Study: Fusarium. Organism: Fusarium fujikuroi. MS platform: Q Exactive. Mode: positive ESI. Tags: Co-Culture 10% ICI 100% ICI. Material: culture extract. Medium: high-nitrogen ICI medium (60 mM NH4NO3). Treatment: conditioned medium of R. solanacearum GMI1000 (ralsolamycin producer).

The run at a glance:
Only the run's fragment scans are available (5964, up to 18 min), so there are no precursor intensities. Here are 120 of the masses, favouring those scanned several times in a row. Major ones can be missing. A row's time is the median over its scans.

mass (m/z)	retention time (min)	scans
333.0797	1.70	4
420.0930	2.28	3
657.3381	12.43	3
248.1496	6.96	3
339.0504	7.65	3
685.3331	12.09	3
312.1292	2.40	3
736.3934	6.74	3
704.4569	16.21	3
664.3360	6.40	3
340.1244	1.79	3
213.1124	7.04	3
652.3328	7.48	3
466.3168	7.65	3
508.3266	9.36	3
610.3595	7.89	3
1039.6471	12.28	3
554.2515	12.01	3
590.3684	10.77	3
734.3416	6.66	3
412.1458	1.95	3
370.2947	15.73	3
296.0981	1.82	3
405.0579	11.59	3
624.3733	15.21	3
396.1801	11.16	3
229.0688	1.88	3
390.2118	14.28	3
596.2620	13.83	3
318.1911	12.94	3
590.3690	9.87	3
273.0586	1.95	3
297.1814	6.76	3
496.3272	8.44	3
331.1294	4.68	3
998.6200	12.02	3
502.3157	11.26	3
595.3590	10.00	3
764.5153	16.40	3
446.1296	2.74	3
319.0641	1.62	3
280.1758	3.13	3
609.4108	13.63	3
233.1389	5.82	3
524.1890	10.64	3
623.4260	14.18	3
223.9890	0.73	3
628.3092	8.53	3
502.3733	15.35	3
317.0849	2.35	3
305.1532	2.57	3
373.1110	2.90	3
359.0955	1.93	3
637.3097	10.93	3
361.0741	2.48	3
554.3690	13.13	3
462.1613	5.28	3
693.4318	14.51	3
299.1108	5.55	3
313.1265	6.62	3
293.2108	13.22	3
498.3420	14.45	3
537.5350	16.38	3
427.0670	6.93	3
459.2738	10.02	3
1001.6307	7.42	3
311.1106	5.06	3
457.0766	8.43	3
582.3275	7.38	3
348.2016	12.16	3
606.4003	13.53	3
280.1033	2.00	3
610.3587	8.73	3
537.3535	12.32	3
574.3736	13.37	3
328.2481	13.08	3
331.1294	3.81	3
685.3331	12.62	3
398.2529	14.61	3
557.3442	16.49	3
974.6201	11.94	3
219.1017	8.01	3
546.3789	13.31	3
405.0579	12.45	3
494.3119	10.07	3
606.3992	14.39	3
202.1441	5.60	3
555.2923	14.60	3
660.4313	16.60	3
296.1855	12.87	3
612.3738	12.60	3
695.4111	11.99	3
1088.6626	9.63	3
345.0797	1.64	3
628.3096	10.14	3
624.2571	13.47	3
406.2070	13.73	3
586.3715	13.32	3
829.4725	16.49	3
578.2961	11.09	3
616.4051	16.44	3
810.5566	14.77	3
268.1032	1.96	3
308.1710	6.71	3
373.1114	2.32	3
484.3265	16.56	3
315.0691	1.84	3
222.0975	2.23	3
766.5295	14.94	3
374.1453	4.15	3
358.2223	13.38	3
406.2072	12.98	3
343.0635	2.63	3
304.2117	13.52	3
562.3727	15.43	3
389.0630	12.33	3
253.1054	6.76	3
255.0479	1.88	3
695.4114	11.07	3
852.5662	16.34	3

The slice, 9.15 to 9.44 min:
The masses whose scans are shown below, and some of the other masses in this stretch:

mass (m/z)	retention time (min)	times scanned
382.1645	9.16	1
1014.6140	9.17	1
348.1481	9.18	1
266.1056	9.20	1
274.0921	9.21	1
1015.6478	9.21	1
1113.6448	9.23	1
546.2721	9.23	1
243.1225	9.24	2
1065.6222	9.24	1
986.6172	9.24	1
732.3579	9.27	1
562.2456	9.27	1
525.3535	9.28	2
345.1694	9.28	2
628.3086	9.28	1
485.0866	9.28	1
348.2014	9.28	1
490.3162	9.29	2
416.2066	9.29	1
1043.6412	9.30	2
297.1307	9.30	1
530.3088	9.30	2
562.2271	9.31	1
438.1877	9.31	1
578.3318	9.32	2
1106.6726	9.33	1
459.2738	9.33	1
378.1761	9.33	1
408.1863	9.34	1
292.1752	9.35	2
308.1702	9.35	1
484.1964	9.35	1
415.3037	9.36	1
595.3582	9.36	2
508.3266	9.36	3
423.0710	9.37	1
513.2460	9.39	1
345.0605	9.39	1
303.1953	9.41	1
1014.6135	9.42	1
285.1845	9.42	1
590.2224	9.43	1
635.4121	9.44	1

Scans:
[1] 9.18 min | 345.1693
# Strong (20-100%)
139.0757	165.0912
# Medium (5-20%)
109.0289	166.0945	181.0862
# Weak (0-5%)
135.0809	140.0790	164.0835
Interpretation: C20H25O5+; most likely C20H24O5 as [M+H]+. No structure assigned.
Peak formulas, by exact mass:
  109.0289 C6H5O2+
  139.0757 C8H11O2+
  165.0912 C10H13O2+ loss of C10H12O3
  181.0862 C10H13O3+ loss of C10H12O2

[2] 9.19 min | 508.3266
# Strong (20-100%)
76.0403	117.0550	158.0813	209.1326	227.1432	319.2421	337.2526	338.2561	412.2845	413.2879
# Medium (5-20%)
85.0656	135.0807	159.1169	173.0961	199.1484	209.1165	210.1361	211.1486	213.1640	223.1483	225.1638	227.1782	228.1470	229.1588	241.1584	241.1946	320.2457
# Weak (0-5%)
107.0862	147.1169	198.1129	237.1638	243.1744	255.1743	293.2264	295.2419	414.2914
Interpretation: C28H46NO7+; most likely C28H45NO7 as [M+H]+. No structure assigned. Class: Steroids and steroid derivatives.
Peak formulas, by exact mass:
  76.0403 C2H6NO2+
  85.0656 C5H9O+
  107.0862 C8H11+
  117.0550 C5H9O3+
  135.0807 C9H11O+
  147.1169 C11H15+
  158.0813 C7H12NO3+
  159.1169 C12H15+
  173.0961 C12H13O+
  198.1129 C10H16NO3+
  199.1484 C15H19+
  209.1326 C16H17+
  211.1486 C16H19+
  213.1640 C16H21+
  223.1483 C17H19+
  225.1638 C17H21+
  227.1432 C16H19O+
  229.1588 C16H21O+
  237.1638 C18H21+
  243.1744 C17H23O+
  255.1743 C18H23O+
  295.2419 C22H31+
  412.2845 C26H38NO3+

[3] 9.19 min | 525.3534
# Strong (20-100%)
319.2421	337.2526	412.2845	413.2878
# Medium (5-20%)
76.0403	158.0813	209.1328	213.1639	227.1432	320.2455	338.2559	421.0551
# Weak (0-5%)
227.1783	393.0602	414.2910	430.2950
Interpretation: C28H49N2O7+; most likely C28H45NO7 as [M+NH4]+. No structure assigned.

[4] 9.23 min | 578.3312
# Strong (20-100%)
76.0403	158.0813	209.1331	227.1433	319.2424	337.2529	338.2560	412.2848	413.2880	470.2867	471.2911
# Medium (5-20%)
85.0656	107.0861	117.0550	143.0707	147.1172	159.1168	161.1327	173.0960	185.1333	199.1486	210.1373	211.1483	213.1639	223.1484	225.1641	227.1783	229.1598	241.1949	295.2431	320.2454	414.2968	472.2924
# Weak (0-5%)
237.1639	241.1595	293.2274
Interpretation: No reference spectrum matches. Formula: undetermined. Fragments with one fitting formula: 161.1327 C12H17+, 159.1168 C12H15+, 147.1172 C11H15+, 117.0550 C5H9O3+, 107.0861 C8H11+, 85.0656 C5H9O+.

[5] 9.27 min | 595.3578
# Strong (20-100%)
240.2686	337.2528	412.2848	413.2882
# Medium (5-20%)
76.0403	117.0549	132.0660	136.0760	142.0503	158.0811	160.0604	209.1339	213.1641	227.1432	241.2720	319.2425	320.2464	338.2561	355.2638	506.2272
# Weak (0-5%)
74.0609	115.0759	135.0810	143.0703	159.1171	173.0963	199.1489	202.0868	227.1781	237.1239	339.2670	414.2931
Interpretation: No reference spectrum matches. Candidate ion formulas, none certain: C31H51N2O9+ 0.24. Fragments with one fitting formula: 142.0503 C6H8NO3+, 136.0760 C8H10NO+, 132.0660 C5H10NO3+, 117.0549 C5H9O3+.

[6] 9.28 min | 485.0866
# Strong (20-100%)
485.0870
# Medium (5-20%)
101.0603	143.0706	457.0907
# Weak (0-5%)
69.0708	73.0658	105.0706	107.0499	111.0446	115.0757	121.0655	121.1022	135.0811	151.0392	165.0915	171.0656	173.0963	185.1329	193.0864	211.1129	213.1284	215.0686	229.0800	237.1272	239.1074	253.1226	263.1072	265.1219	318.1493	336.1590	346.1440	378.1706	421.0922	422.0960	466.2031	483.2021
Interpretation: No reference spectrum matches. Formula: undetermined. Fragments with one fitting formula: 135.0811 C9H11O+, 121.1022 C9H13+, 121.0655 C8H9O+, 115.0757 C6H11O2+, 111.0446 C6H7O2+, 107.0499 C7H7O+, 105.0706 C8H9+, 101.0603 C5H9O2+, 69.0708 C5H9+.

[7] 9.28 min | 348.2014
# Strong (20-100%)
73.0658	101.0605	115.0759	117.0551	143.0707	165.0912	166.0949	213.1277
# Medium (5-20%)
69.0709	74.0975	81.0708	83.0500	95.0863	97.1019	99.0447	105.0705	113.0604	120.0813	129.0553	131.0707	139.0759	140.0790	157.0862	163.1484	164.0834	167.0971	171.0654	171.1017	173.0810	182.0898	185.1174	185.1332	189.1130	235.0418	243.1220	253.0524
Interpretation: C16H30NO7+; most likely C16H26O7 as [M+NH4]+. No structure assigned.
Ranked candidates for C16H26O7 [M+NH4]+:
  O=C(O)CCCCCCCC(=O)OC(=O)CCCCCC(=O)O (in silico) (7%)
  CCC(C)(CC(=O)O)CC(=O)OC(=O)CC(C)(CC)CC(=O)O (3%)
  other (90%)
Peak formulas, by exact mass:
  69.0709 C5H9+
  73.0658 C4H9O+
  81.0708 C6H9+
  83.0500 C5H7O+
  95.0863 C7H11+
  97.1019 C7H13+
  99.0447 C5H7O2+
  101.0605 C5H9O2+
  105.0705 C8H9+
  113.0604 C6H9O2+
  115.0759 C6H11O2+
  117.0551 C5H9O3+
  129.0553 C6H9O3+
  131.0707 C6H11O3+
  139.0759 C8H11O2+
  157.0862 C8H13O3+ loss of C8H17NO4
  163.1484 C12H19+ loss of C4H11NO7
  165.0912 C10H13O2+
  171.0654 C8H11O4+ loss of C8H19NO3
  171.1017 C9H15O3+ loss of C7H15NO4
  173.0810 C8H13O4+ loss of C8H17NO3
  185.1174 C10H17O3+ loss of C6H13NO4
  185.1332 C14H17+
  189.1130 C9H17O4+ loss of C7H13NO3
  213.1277 C15H17O+

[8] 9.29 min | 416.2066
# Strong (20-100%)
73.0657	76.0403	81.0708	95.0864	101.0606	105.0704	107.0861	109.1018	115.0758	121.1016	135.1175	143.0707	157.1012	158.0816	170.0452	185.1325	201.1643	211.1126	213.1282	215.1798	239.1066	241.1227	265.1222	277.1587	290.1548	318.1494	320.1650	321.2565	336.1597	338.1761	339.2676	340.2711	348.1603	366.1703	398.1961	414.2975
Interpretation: Tentatively CC=C(C=C(C)C=C(C)C=CC=C(C)C(=O)C1C(=O)NC2(O)CCOC12)C(=O)OC (C23H29NO6, [M+H]+).
Ranked candidates for C23H29NO6 [M+H]+:
  CC=C(C=C(C)C=C(C)C=CC=C(C)C(=O)C1C(=O)NC2(O)CCOC12)C(=O)OC (62%)
  other (38%)
Peak formulas, by exact mass:
  73.0657 C4H9O+
  76.0403 C2H6NO2+
  81.0708 C6H9+
  95.0864 C7H11+
  101.0606 C5H9O2+
  105.0704 C8H9+
  107.0861 C8H11+
  109.1018 C8H13+
  115.0758 C6H11O2+
  121.1016 C9H13+
  135.1175 C10H15+
  157.1012 C12H13+
  158.0816 C7H12NO3+
  170.0452 C7H8NO4+
  185.1325 C14H17+
  201.1643 C15H21+
  211.1126 C15H15O+
  213.1282 C15H17O+
  215.1798 C16H23+
  239.1066 C16H15O2+ loss of C7H15NO4
  241.1227 C16H17O2+ loss of C7H13NO4
  265.1222 C18H17O2+ loss of C5H13NO4
  277.1587 C20H21O+ loss of C3H9NO5
  290.1548 C20H20NO+
  318.1494 C21H20NO2+
  320.1650 C21H22NO2+
  336.1597 C21H22NO3+
  338.1761 C21H24NO3+ loss of C2H6O3
  348.1603 C22H22NO3+
  366.1703 C22H24NO4+
  398.1961 C23H28NO5+ loss of H2O

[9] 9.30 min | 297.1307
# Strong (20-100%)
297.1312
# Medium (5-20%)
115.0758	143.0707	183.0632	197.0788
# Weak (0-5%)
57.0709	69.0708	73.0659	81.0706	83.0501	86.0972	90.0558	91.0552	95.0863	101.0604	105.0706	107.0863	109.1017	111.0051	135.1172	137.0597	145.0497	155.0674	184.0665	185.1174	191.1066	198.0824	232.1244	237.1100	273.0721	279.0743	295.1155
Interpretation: C13H22NaO6+; most likely C13H22O6 as [M+Na]+. No structure assigned.
Peak formulas, by exact mass:
  69.0708 C5H9+
  73.0659 C4H9O+
  81.0706 C6H9+
  91.0552 C7H7+
  95.0863 C7H11+
  101.0604 C5H9O2+ loss of C8H13NaO4
  105.0706 C8H9+
  107.0863 C8H11+ loss of C5H11NaO6
  109.1017 C8H13+ loss of C5H9NaO6
  111.0051 C3H4NaO3+ loss of C10H18O3
  115.0758 C6H11O2+ loss of C7H11NaO4
  137.0597 C8H9O2+
  145.0497 C6H9O4+ loss of C7H13NaO2
  183.0632 C7H12NaO4+ loss of C6H10O2
  185.1174 C10H17O3+ loss of C3H5NaO3
  191.1066 C12H15O2+
  197.0788 C8H14NaO4+ loss of C5H8O2
  237.1100 C11H18NaO4+ loss of C2H4O2
  297.1312 precursor

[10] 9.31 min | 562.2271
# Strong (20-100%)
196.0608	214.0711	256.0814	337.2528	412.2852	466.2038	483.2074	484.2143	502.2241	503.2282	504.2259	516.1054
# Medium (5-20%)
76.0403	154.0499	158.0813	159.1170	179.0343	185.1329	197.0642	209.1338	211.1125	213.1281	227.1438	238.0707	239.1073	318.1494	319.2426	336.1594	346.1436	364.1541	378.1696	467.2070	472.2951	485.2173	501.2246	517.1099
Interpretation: Tentative composition C28H36NO11+.

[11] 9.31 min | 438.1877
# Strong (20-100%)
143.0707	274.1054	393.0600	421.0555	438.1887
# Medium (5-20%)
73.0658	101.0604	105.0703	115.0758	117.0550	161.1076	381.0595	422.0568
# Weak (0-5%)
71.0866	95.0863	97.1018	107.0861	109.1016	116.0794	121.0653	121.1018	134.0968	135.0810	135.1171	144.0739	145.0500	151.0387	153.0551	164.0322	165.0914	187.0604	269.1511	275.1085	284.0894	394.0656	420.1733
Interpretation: Appears at about the same time as scan 8, and the two masses fit one molecule, C23H29NO6, as [M+H]+ there and [M+Na]+ here. So this ion is probably C23H29NNaO6+.
Ranked candidates for C23H29NO6 [M+Na]+:
  CC=C(C=C(C)C=C(C)C=CC=C(C)C(=O)C1C(=O)NC2(O)CCOC12)C(=O)OC (10%)
  other (90%)
Peak formulas, by exact mass:
  71.0866 C5H11+
  73.0658 C4H9O+
  95.0863 C7H11+
  97.1018 C7H13+
  101.0604 C5H9O2+
  105.0703 C8H9+
  107.0861 C8H11+
  109.1016 C8H13+
  115.0758 C6H11O2+
  117.0550 C5H9O3+
  121.0653 C8H9O+
  121.1018 C9H13+
  134.0968 C9H12N+
  135.0810 C9H11O+
  135.1171 C10H15+
  145.0500 C6H9O4+
  151.0387 C8H7O3+
  153.0551 C8H9O3+
  164.0322 C6H7NNaO3+
  165.0914 C10H13O2+
  187.0604 C8H11O5+
  269.1511 C16H22NaO2+ loss of C7H7NO4
  274.1054 C13H17NNaO4+ loss of C10H12O2
  284.0894 C14H15NNaO4+ loss of C9H14O2
  438.1887 precursor

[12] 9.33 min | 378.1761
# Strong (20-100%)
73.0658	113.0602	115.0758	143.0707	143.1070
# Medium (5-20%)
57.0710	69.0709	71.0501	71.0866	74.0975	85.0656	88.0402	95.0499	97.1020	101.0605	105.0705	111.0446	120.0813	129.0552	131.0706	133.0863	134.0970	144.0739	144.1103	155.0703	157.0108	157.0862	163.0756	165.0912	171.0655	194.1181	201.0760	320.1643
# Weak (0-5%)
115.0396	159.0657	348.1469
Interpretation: Tentative composition C16H28NO9+.
Peak formulas, by exact mass:
  57.0710 C4H9+
  69.0709 C5H9+
  71.0501 C4H7O+
  71.0866 C5H11+
  73.0658 C4H9O+
  85.0656 C5H9O+
  95.0499 C6H7O+
  97.1020 C7H13+
  101.0605 C5H9O2+
  105.0705 C8H9+
  111.0446 C6H7O2+
  113.0602 C6H9O2+
  115.0396 C5H7O3+
  115.0758 C6H11O2+
  129.0552 C6H9O3+
  131.0706 C6H11O3+
  133.0863 C6H13O3+
  143.1070 C8H15O2+
  155.0703 C8H11O3+
  157.0862 C8H13O3+
  159.0657 C7H11O4+
  163.0756 C10H11O2+
  165.0912 C10H13O2+
  171.0655 C8H11O4+
  194.1181 C11H16NO2+ loss of C5H12O7
  201.0760 C9H13O5+ loss of C7H15NO4

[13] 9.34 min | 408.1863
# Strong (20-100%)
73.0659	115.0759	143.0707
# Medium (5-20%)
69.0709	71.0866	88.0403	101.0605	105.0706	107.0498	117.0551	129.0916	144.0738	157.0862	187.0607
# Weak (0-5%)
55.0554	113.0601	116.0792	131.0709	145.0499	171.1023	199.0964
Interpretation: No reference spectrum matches. Candidate ion formulas, none certain: C17H30NO10+ 0.69. Assuming C17H30NO10+: peaks explained: 187.0607 C8H11O5+, 157.0862 C8H13O3+, 145.0499 C6H9O4+, 129.0916 C7H13O2+, 117.0551 C5H9O3+, 115.0759 C6H11O2+, 107.0498 C7H7O+, 105.0706 C8H9+, 101.0605 C5H9O2+, 73.0659 C4H9O+, 71.0866 C5H11+, 69.0709 C5H9+, 55.0554 C4H7+.

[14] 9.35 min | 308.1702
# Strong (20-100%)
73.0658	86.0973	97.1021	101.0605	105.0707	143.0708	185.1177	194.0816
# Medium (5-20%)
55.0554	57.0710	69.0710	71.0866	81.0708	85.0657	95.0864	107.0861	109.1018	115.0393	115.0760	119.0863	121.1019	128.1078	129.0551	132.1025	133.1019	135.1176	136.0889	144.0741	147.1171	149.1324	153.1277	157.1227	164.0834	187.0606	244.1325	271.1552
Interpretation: Ion formula C13H26NO7+; adduct and structure open.
Peak formulas, by exact mass:
  55.0554 C4H7+
  57.0710 C4H9+
  69.0710 C5H9+
  71.0866 C5H11+
  73.0658 C4H9O+
  81.0708 C6H9+
  85.0657 C5H9O+
  95.0864 C7H11+
  97.1021 C7H13+
  101.0605 C5H9O2+
  105.0707 C8H9+
  107.0861 C8H11+
  109.1018 C8H13+ loss of C5H13NO7
  115.0393 C5H7O3+ loss of C8H19NO4
  115.0760 C6H11O2+ loss of C7H15NO5
  119.0863 C9H11+
  121.1019 C9H13+
  129.0551 C6H9O3+ loss of C7H17NO4
  133.1019 C10H13+
  135.1176 C10H15+
  136.0889 C9H12O+•
  147.1171 C11H15+
  149.1324 C11H17+
  153.1277 C10H17O+ loss of C3H9NO6
  157.1227 C9H17O2+ loss of C4H9NO5
  164.0834 C10H12O2+•
  185.1177 C10H17O3+ loss of C3H9NO4
  194.0816 C10H12NO3+

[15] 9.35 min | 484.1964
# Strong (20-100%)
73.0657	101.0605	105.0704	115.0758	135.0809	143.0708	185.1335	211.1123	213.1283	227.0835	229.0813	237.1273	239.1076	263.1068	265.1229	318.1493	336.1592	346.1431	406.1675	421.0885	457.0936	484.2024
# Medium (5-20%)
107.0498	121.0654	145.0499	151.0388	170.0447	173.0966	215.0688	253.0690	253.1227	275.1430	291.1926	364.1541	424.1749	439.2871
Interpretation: C26H30NO8+; most likely C26H29NO8 as [M+H]+. No structure assigned. This scan alone may not settle the call.
Peak formulas, by exact mass:
  73.0657 C4H9O+
  101.0605 C5H9O2+
  105.0704 C8H9+
  107.0498 C7H7O+
  115.0758 C6H11O2+
  121.0654 C8H9O+
  135.0809 C9H11O+
  145.0499 C6H9O4+
  151.0388 C8H7O3+
  170.0447 C7H8NO4+
  173.0966 C12H13O+
  185.1335 C14H17+
  211.1123 C15H15O+
  213.1283 C15H17O+
  237.1273 C17H17O+
  239.1076 C16H15O2+
  253.1227 C17H17O2+
  263.1068 C18H15O2+
  265.1229 C18H17O2+
  275.1430 C20H19O+
  318.1493 C21H20NO2+ loss of C5H10O6
  336.1592 C21H22NO3+ loss of C5H8O5
  346.1431 C19H22O6+•
  364.1541 C22H22NO4+ loss of C4H8O4
  406.1675 C24H24NO5+ loss of C2H6O3
  484.2024 precursor

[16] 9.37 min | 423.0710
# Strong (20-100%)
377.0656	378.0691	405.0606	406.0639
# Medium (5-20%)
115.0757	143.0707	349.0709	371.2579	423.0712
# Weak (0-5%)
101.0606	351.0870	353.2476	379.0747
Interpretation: C22H15O9+; most likely C22H14O9 as [M+H]+. No structure assigned.
Peak formulas, by exact mass:
  349.0709 C20H13O6+ loss of C2H2O3
  377.0656 C21H13O7+ loss of CH2O2
  405.0606 C22H13O8+ loss of H2O
  423.0712 precursor

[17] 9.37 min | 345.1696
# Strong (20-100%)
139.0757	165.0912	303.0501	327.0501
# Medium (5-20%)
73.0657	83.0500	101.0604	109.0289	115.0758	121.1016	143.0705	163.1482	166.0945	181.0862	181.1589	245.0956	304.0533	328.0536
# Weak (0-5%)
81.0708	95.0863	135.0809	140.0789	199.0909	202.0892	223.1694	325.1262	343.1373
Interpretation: Tentative composition C20H25O5+.
Peak formulas, by exact mass:
  73.0657 C4H9O+
  81.0708 C6H9+
  83.0500 C5H7O+
  95.0863 C7H11+
  101.0604 C5H9O2+
  109.0289 C6H5O2+
  115.0758 C6H11O2+
  121.1016 C9H13+
  135.0809 C9H11O+
  139.0757 C8H11O2+
  163.1482 C12H19+ loss of C8H6O5
  165.0912 C10H13O2+ loss of C10H12O3
  181.0862 C10H13O3+ loss of C10H12O2
  181.1589 C12H21O+ loss of C8H4O4

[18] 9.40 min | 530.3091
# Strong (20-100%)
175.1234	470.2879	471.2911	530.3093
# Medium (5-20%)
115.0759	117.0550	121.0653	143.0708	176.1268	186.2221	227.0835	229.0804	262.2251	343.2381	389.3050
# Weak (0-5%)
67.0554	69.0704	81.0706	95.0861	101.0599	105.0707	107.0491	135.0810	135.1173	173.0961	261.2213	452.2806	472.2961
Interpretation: This mass peaks at the same time as that of scan 2, and the two masses fit one molecule, C28H45NO7, as [M+H]+ there and [M+Na]+ here. The ion is then C28H45NNaO7+.
Peak formulas, by exact mass:
  95.0861 C7H11+
  105.0707 C8H9+
  115.0759 C6H11O2+
  117.0550 C5H9O3+
  121.0653 C8H9O+
  135.0810 C9H11O+
  173.0961 C12H13O+
  186.2221 C12H28N+
  261.2213 C18H29O+
  470.2879 C26H41NNaO5+ loss of C2H4O2
  530.3093 precursor

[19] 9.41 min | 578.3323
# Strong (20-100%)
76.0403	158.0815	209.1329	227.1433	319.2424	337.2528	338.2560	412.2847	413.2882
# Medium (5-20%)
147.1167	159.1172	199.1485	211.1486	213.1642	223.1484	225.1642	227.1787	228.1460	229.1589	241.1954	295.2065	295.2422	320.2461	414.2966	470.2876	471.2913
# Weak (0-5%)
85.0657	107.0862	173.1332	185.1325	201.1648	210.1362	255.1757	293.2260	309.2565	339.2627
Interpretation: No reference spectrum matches. Formula: undetermined. Fragments with one fitting formula: 159.1172 C12H15+, 158.0815 C7H12NO3+, 147.1167 C11H15+.

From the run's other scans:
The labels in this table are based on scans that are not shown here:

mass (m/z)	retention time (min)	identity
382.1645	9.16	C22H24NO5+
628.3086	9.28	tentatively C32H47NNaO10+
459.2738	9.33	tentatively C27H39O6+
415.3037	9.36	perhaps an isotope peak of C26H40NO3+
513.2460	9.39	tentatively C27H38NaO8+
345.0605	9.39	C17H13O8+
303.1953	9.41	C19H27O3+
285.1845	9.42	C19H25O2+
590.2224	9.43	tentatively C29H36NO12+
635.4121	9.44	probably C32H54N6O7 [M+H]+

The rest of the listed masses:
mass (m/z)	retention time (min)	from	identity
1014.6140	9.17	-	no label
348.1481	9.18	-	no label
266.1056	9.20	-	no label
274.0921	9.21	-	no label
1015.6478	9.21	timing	probably [2M+H]+ of the molecule that gives 525.3535 (C28H45NO7)
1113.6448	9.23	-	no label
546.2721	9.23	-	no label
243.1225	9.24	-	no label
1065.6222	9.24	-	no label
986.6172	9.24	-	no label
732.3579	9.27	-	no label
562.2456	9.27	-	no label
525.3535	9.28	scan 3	probably C28H45NO7 [M+NH4]+
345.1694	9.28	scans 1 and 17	probably C20H24O5 [M+H]+
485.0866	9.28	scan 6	no label
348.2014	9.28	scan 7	probably C16H26O7 [M+NH4]+
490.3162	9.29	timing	probably [M+H-H2O]+ of the molecule that gives 508.3266 (C28H45NO7)
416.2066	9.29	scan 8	tentatively CC=C(C=C(C)C=C(C)C=CC=C(C)C(=O)C1C(=O)NC2(O)CCOC12)C(=O)OC, C23H29NO6 [M+H]+
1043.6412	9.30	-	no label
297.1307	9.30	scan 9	probably C13H22O6 [M+Na]+
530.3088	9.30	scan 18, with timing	probably [M+Na]+ of the molecule that gives 508.3266 (C28H45NO7)
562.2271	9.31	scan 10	tentatively C28H36NO11+
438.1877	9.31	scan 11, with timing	probably [M+Na]+ of the molecule that gives 416.2066 (C23H29NO6)
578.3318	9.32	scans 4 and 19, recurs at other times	no label (perhaps background, or a peak's tail)
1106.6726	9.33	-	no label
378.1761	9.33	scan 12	tentatively C16H28NO9+
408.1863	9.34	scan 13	no label
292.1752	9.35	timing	probably [M+NH4]+ of the molecule that gives 297.1307 (C13H22O6)
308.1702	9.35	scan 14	C13H26NO7+
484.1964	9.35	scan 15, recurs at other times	probably C26H29NO8 [M+H]+ (perhaps background, or a peak's tail)
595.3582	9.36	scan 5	no label
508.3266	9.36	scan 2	probably C28H45NO7 [M+H]+
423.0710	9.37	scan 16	probably C22H14O9 [M+H]+
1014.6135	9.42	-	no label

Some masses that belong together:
- At 9.28 min, 2 masses probably come from one molecule, C28H45NO7: 525.3535 [M+NH4]+ and 1015.6478 [2M+H]+.
- At 9.29 min, 2 masses probably come from one molecule, tentatively CC=C(C=C(C)C=C(C)C=CC=C(C)C(=O)C1C(=O)NC2(O)CCOC12)C(=O)OC (C23H29NO6): 416.2066 [M+H]+ and 438.1877 [M+Na]+.
- At 9.30 min, 2 masses probably come from one molecule, C13H22O6: 297.1307 [M+Na]+ and 292.1752 [M+NH4]+.
- At 9.36 min, 3 masses probably come from one molecule, C28H45NO7: 508.3266 [M+H]+, 530.3088 [M+Na]+ and 490.3162 [M+H-H2O]+.